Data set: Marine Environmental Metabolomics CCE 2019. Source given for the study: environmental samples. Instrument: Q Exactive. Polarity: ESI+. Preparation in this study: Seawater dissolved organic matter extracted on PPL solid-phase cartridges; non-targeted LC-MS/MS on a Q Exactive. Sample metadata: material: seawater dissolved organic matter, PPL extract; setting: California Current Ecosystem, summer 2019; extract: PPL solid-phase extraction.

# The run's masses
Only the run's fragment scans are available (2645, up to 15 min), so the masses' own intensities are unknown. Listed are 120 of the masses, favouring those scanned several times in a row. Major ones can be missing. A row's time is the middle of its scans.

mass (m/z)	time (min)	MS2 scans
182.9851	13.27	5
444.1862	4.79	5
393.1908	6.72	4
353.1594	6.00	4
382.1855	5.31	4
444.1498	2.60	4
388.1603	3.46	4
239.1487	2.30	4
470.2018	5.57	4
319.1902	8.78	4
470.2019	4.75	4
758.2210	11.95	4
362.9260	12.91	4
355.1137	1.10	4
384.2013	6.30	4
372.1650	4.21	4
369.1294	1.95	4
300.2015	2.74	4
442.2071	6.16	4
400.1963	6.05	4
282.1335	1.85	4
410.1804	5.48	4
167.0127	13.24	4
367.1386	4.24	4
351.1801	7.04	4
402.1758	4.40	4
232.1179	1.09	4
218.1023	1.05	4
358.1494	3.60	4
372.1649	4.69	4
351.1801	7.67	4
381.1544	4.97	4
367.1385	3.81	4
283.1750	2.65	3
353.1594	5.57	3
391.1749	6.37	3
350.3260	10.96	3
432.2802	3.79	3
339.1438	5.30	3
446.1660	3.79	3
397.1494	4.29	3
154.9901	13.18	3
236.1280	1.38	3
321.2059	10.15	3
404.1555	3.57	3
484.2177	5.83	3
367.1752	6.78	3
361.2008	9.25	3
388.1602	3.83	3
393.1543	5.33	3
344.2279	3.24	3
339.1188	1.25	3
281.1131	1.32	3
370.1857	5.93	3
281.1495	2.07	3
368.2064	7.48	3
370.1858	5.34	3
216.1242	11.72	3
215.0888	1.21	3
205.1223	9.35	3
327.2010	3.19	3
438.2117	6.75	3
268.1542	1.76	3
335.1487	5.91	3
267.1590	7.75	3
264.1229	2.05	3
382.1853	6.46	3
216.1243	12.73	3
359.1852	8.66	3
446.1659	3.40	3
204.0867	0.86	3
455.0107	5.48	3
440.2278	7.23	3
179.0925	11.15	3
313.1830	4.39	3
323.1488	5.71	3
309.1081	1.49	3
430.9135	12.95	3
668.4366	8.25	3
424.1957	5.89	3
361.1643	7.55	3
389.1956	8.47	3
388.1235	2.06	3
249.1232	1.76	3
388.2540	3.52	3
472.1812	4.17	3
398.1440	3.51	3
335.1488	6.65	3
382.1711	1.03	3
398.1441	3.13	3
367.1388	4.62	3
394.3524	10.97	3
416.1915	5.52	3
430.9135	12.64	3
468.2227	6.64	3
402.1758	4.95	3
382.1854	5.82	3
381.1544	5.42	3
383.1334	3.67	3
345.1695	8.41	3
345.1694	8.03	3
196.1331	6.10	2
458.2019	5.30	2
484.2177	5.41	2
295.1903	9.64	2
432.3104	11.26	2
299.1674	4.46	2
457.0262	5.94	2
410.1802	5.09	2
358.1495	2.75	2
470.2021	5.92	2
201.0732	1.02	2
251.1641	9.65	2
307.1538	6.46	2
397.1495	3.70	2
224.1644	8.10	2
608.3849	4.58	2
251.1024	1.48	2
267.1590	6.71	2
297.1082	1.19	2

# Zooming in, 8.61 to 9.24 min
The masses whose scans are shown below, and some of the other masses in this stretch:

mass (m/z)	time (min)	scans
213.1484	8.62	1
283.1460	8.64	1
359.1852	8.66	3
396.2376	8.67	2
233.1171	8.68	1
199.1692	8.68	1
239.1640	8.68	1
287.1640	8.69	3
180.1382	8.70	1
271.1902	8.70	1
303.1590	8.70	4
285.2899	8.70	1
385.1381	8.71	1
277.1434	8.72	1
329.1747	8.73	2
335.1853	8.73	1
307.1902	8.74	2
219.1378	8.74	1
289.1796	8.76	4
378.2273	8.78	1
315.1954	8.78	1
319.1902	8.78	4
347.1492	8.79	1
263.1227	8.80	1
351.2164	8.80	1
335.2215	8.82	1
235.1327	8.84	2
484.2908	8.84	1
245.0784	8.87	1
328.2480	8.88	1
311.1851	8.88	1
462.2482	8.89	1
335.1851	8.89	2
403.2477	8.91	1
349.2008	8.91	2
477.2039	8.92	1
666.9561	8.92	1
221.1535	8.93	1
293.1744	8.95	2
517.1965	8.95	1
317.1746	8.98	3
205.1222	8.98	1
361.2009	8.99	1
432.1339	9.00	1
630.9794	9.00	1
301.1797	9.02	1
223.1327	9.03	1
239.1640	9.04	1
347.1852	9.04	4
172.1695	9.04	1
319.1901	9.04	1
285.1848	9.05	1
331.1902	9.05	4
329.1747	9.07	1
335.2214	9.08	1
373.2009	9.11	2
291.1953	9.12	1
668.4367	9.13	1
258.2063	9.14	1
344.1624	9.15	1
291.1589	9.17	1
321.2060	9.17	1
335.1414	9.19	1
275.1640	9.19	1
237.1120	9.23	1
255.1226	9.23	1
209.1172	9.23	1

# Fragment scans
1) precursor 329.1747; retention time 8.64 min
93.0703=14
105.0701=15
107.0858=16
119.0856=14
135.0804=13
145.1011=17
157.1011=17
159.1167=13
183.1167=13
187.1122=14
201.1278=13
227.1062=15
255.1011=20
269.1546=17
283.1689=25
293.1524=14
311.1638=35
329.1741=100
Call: Losses from the precursor: CH2O2 to 283.1689, C2H4O2 to 269.1546, C6H10O4 to 183.1167. Assigned product ions: 269.1546 C18H21O2+, 107.0858 C8H11+, 105.0701 C8H9+, 93.0703 C7H9+. Composition C20H25O4+; not identified further. (p = 1.00)

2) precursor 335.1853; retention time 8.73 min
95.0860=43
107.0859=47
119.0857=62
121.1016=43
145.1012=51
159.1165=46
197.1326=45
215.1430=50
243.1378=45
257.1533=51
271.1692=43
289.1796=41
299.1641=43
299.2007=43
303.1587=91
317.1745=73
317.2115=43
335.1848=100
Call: Losses from the precursor: H2O to 317.1745, 2 H2O to 299.1641, CH2O2 to 289.1796, CH2O2 + H2O to 271.1692. Composition C19H27O5+; not identified further. (p = 1.00)

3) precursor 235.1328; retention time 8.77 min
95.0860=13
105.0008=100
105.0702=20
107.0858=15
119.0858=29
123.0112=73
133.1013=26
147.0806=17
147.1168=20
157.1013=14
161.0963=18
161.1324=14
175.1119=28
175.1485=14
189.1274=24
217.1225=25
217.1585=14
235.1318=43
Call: Losses from the precursor: H2O to 217.1225, CH2O2 to 189.1274, C2H4O2 to 175.1119, C2H2O3 to 161.1324. Peaks explained: 217.1225 C14H17O2+, 189.1274 C13H17O+, 175.1119 C12H15O+, 147.1168 C11H15+, 119.0858 C9H11+, 105.0702 C8H9+. Best ion formula, uncertain: C14H19O3+. (p = 0.72)

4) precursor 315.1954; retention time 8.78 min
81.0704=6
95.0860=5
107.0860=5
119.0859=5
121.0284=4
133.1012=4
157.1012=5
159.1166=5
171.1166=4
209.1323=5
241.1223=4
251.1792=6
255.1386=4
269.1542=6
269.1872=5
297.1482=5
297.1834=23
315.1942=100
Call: Losses from the precursor: C2H6O to 269.1542, CH2O2 + H2O to 251.1792. By mass alone: 121.0284 C7H5O2+, 119.0859 C9H11+, 107.0860 C8H11+, 95.0860 C7H11+, 81.0704 C6H9+. No formula scored well. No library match.

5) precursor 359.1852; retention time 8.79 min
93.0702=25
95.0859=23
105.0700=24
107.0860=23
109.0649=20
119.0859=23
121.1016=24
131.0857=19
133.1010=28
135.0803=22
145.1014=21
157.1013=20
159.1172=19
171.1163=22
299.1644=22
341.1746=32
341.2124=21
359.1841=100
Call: Assigned ions: 341.1746 C21H25O4+, 119.0859 C9H11+, 107.0860 C8H11+, 105.0700 C8H9+, 95.0859 C7H11+, 93.0702 C7H9+. Composition C21H27O5+; not identified further. (p = 1.00)

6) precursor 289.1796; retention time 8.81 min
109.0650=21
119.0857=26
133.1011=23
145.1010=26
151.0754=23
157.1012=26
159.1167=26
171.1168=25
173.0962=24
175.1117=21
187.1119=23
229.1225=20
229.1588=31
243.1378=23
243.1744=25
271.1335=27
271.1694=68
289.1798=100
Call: Fragment formulas: 271.1694 C18H23O2+, 243.1744 C17H23O+, 229.1588 C16H21O+, 171.1168 C13H15+, 151.0754 C9H11O2+, 119.0857 C9H11+. Composition C18H25O3+; not identified further. (p = 1.00)

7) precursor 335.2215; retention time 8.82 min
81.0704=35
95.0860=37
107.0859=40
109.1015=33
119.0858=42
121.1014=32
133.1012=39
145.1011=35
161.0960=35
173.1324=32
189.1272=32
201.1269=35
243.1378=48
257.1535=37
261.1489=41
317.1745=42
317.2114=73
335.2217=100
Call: Composition C20H31O4+; not identified further. (p = 1.00)

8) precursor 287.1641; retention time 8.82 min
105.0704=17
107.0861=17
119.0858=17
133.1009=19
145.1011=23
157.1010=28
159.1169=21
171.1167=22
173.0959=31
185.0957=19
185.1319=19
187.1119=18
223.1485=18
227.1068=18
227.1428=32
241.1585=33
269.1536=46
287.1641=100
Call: Composition C18H23O3+; not identified further. (p = 1.00)

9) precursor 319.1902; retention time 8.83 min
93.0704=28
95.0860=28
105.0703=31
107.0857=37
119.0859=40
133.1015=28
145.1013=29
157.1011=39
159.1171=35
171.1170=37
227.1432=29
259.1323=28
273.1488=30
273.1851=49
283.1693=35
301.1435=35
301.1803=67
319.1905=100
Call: Fragment formulas: 301.1803 C19H25O3+, 273.1851 C18H25O2+. Composition C19H27O4+; not identified further. (p = 1.00)

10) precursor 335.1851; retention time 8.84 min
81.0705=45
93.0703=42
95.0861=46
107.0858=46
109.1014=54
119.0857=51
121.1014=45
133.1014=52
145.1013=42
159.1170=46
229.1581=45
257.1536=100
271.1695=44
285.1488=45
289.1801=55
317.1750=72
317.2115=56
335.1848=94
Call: Peaks explained: 317.1750 C19H25O4+, 257.1536 C17H21O2+. Composition C19H27O5+; not identified further. (p = 1.00)

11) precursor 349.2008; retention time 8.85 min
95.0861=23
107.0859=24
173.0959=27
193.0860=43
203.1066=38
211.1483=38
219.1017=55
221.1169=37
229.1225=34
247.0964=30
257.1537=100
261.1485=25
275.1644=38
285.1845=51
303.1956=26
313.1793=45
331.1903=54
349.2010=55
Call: Ion C20H29O5+, likely [M+H]+ of C20H28O5; structure open. (p = 0.89)

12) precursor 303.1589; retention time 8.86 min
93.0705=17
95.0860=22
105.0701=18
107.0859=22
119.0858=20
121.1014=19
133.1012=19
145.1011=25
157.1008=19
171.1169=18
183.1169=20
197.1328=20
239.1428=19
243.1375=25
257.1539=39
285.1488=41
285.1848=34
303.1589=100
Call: Fragments: 285.1488 C18H21O3+, 257.1539 C17H21O2+. Composition C18H23O4+; not identified further. (p = 1.00)

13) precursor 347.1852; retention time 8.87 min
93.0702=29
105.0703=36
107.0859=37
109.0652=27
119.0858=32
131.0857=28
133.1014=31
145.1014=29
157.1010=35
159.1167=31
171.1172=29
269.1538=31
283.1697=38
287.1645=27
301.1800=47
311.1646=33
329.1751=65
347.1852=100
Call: Fragments: 329.1751 C20H25O4+, 301.1800 C19H25O3+. Composition C20H27O5+; not identified further. (p = 1.00)

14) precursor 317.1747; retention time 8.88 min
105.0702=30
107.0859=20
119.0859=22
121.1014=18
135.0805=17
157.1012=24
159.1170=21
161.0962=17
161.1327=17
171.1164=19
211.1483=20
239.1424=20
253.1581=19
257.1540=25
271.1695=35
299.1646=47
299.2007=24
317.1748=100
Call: Composition C19H25O4+; not identified further. (p = 1.00)

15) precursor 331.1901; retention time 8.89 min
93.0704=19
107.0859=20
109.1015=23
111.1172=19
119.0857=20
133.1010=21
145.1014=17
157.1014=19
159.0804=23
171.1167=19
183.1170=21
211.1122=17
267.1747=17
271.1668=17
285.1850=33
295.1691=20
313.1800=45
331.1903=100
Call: Peaks explained: 313.1800 C20H25O3+, 285.1850 C19H25O2+, 183.1170 C14H15+, 159.0804 C11H11O+, 119.0857 C9H11+, 109.1015 C8H13+. Composition C20H27O4+; not identified further. (p = 1.00)

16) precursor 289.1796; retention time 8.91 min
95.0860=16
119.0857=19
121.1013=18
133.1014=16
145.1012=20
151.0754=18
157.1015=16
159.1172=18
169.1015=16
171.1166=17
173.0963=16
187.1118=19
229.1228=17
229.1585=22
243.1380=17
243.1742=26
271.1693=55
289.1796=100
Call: Composition C18H25O3+; not identified further. (p = 0.94)

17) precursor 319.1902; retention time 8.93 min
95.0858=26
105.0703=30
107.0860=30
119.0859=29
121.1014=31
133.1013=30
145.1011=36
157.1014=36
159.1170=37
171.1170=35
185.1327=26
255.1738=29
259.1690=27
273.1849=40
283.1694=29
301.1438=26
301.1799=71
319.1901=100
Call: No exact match. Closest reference: parthenolide, C=C1C(=O)OC2C1CCC(C)=CCCC1(C)OC21 ([M+H]+ 249.1485), shifted by +70.0419 (+C4H6O). Ion C19H27O4+, neutral C19H26O4. The formula is firmer than the structure.

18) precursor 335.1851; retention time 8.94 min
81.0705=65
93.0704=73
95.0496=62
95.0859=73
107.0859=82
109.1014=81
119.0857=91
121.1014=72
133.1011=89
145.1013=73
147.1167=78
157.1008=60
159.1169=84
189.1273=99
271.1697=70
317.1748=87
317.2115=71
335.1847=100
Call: Fragments: 317.1748 C19H25O4+, 189.1273 C13H17O+, 119.0857 C9H11+. Composition C19H27O5+; not identified further. (p = 1.00)

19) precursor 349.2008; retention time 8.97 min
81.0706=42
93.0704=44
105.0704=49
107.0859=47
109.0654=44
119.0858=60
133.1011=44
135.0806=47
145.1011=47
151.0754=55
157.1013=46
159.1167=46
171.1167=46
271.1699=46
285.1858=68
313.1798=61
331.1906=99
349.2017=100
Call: Composition C20H29O5+; not identified further. (p = 1.00)

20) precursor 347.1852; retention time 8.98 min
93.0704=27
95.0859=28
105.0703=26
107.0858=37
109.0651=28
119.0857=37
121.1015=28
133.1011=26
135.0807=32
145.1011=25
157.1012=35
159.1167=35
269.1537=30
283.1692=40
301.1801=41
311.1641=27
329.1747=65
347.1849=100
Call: Composition C20H27O5+; not identified further. (p = 1.00)

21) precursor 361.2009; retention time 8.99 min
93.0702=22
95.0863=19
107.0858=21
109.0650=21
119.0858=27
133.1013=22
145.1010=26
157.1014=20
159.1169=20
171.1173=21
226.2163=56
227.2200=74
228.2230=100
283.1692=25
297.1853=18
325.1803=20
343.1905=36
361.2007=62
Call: Losses from the precursor: H2O to 343.1905, 2 H2O to 325.1803, CH2O2 + H2O to 297.1853. Composition C21H29O5+; not identified further. (p = 0.91)

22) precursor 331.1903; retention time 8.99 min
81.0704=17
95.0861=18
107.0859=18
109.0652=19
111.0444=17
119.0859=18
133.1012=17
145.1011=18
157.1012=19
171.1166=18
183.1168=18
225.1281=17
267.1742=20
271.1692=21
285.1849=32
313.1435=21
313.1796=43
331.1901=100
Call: Losses from the precursor: H2O to 313.1796, CH2O2 to 285.1849, C2H4O2 to 271.1692, CH2O2 + H2O to 267.1742. Composition C20H27O4+; not identified further. (p = 1.00)

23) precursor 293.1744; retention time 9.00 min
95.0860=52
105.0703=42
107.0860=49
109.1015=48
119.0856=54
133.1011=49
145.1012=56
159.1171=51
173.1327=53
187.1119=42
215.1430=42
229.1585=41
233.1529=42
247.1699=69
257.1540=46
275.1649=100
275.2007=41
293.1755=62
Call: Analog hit: parthenolide | C=C1C(=O)OC2C1CCC(C)=CCCC1(C)OC21 | [M+H]+ | delta +44.0262 | +C2H4O. Formula C17H24O4, [M+H]+. The scaffold is a hypothesis.

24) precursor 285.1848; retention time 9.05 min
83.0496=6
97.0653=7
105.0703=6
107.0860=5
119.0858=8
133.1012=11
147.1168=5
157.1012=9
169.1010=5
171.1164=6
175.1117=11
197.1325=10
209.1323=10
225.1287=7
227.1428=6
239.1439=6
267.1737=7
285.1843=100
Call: Fragments: 209.1323 C16H17+, 175.1117 C12H15O+. Composition C19H25O2+; not identified further. (p = 1.00).
Structure candidates, most likely first: Androsta-4,6-diene-3,17-dione, CC12CCC3C(C=CC4=CC(=O)CCC43C)C1CCC2=O as [M+H]+, p=25%; 6beta-hydroxyandrost-4-ene-3,17-dione, CC12CCC3C(CC(O)C4=CC(=O)CCC43C)C1CCC2=O as [M+H-H2O]+, p=4%; CC12CCC3C4(C)CCC(=O)C=C4CCC3(O)C1CCC2=O as [M+H-H2O]+, p=3%; something else, p=68%

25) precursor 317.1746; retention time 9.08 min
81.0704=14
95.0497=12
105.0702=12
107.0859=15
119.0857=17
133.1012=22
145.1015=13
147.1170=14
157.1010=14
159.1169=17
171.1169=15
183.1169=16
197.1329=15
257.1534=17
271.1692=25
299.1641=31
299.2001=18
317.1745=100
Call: Fragments: 299.1641 C19H23O3+, 271.1692 C18H23O2+, 257.1534 C17H21O2+. Composition C19H25O4+; not identified further. (p = 1.00)

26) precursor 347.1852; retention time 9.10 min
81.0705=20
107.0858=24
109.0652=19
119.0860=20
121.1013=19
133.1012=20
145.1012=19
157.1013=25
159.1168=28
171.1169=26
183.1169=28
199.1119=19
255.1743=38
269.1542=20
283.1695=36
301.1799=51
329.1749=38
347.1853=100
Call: Fragments: 329.1749 C20H25O4+, 301.1799 C19H25O3+, 255.1743 C18H23O+. Composition C20H27O5+; not identified further. (p = 1.00)

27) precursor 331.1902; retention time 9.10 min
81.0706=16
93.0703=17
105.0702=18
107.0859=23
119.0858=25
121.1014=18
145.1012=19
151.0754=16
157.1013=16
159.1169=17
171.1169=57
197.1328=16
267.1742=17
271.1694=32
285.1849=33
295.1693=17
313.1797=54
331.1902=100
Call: Assigned ions: 313.1797 C20H25O3+, 285.1849 C19H25O2+, 271.1694 C18H23O2+, 171.1169 C13H15+, 119.0858 C9H11+, 107.0859 C8H11+. Composition C20H27O4+; not identified further. (p = 1.00)

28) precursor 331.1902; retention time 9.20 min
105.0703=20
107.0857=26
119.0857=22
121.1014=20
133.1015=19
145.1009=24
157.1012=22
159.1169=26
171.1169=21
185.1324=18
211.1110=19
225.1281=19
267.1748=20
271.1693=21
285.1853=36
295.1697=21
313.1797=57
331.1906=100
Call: Fragment formulas: 313.1797 C20H25O3+, 285.1853 C19H25O2+, 107.0857 C8H11+. Composition C20H27O4+; not identified further. (p = 1.00)

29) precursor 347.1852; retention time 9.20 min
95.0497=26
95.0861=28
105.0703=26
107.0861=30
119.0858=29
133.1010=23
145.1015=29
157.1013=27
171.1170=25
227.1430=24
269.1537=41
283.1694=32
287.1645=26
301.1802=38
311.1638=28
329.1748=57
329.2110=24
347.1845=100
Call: Fragments: 329.1748 C20H25O4+, 301.1802 C19H25O3+, 283.1694 C19H23O2+, 269.1537 C18H21O2+, 119.0858 C9H11+, 107.0861 C8H11+. Composition C20H27O5+; not identified further. (p = 1.00)

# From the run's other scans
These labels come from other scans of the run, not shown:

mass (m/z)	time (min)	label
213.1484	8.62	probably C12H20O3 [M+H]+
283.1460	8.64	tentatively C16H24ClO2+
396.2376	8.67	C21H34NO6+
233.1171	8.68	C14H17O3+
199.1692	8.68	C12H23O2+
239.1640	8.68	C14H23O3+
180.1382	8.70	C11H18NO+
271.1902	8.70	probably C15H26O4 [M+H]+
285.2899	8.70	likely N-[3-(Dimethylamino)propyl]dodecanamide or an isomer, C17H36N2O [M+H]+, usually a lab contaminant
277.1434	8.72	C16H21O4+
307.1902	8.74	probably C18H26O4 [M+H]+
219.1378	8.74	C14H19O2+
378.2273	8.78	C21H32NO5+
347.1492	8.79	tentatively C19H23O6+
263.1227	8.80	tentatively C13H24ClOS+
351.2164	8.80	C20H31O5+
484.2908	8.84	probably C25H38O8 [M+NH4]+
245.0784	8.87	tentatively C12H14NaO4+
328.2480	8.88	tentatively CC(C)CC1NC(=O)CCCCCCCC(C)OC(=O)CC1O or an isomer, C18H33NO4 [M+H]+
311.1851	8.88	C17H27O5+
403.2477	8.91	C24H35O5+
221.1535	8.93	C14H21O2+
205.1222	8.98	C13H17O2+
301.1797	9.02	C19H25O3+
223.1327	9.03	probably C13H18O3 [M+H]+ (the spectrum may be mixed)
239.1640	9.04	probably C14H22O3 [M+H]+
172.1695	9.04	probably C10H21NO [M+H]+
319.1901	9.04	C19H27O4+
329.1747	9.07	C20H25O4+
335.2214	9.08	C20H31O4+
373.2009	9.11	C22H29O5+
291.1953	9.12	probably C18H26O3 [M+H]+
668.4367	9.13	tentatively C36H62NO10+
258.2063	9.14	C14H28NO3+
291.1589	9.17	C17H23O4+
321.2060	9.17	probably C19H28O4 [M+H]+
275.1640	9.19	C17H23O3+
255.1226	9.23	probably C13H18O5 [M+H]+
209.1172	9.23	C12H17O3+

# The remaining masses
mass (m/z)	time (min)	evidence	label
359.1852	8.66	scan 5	C21H27O5+
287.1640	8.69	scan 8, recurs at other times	C18H23O3+ (perhaps background, or a peak's tail)
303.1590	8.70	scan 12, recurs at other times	C18H23O4+ (perhaps background, or a peak's tail)
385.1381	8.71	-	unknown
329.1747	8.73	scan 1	C20H25O4+
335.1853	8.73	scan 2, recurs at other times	C19H27O5+ (perhaps background, or a peak's tail)
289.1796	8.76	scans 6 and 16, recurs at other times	C18H25O3+ (perhaps background, or a peak's tail)
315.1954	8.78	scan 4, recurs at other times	unknown (perhaps background, or a peak's tail)
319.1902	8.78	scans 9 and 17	probably C19H26O4 [M+H]+
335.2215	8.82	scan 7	C20H31O4+
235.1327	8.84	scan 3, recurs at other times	tentatively C14H19O3+ (perhaps background, or a peak's tail)
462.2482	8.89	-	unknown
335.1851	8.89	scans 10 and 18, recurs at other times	C19H27O5+ (perhaps background, or a peak's tail)
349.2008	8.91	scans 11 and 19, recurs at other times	probably C20H28O5 [M+H]+ (perhaps background, or a peak's tail)
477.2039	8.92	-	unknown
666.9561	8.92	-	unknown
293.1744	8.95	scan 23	probably C17H24O4 [M+H]+
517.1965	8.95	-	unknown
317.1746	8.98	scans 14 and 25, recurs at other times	C19H25O4+ (perhaps background, or a peak's tail)
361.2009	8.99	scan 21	C21H29O5+
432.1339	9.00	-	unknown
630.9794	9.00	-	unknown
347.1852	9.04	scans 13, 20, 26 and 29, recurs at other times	C20H27O5+ (perhaps background, or a peak's tail)
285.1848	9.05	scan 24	C19H25O2+
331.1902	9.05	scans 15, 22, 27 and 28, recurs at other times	C20H27O4+ (perhaps background, or a peak's tail)
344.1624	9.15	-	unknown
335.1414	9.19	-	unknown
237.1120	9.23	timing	probably [M+H-H2O]+ of the molecule that gives 255.1226 (C13H18O5)

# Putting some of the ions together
- At 9.23 min, 2 masses probably come from one molecule, C13H18O5: 255.1226 [M+H]+ and 237.1120 [M+H-H2O]+.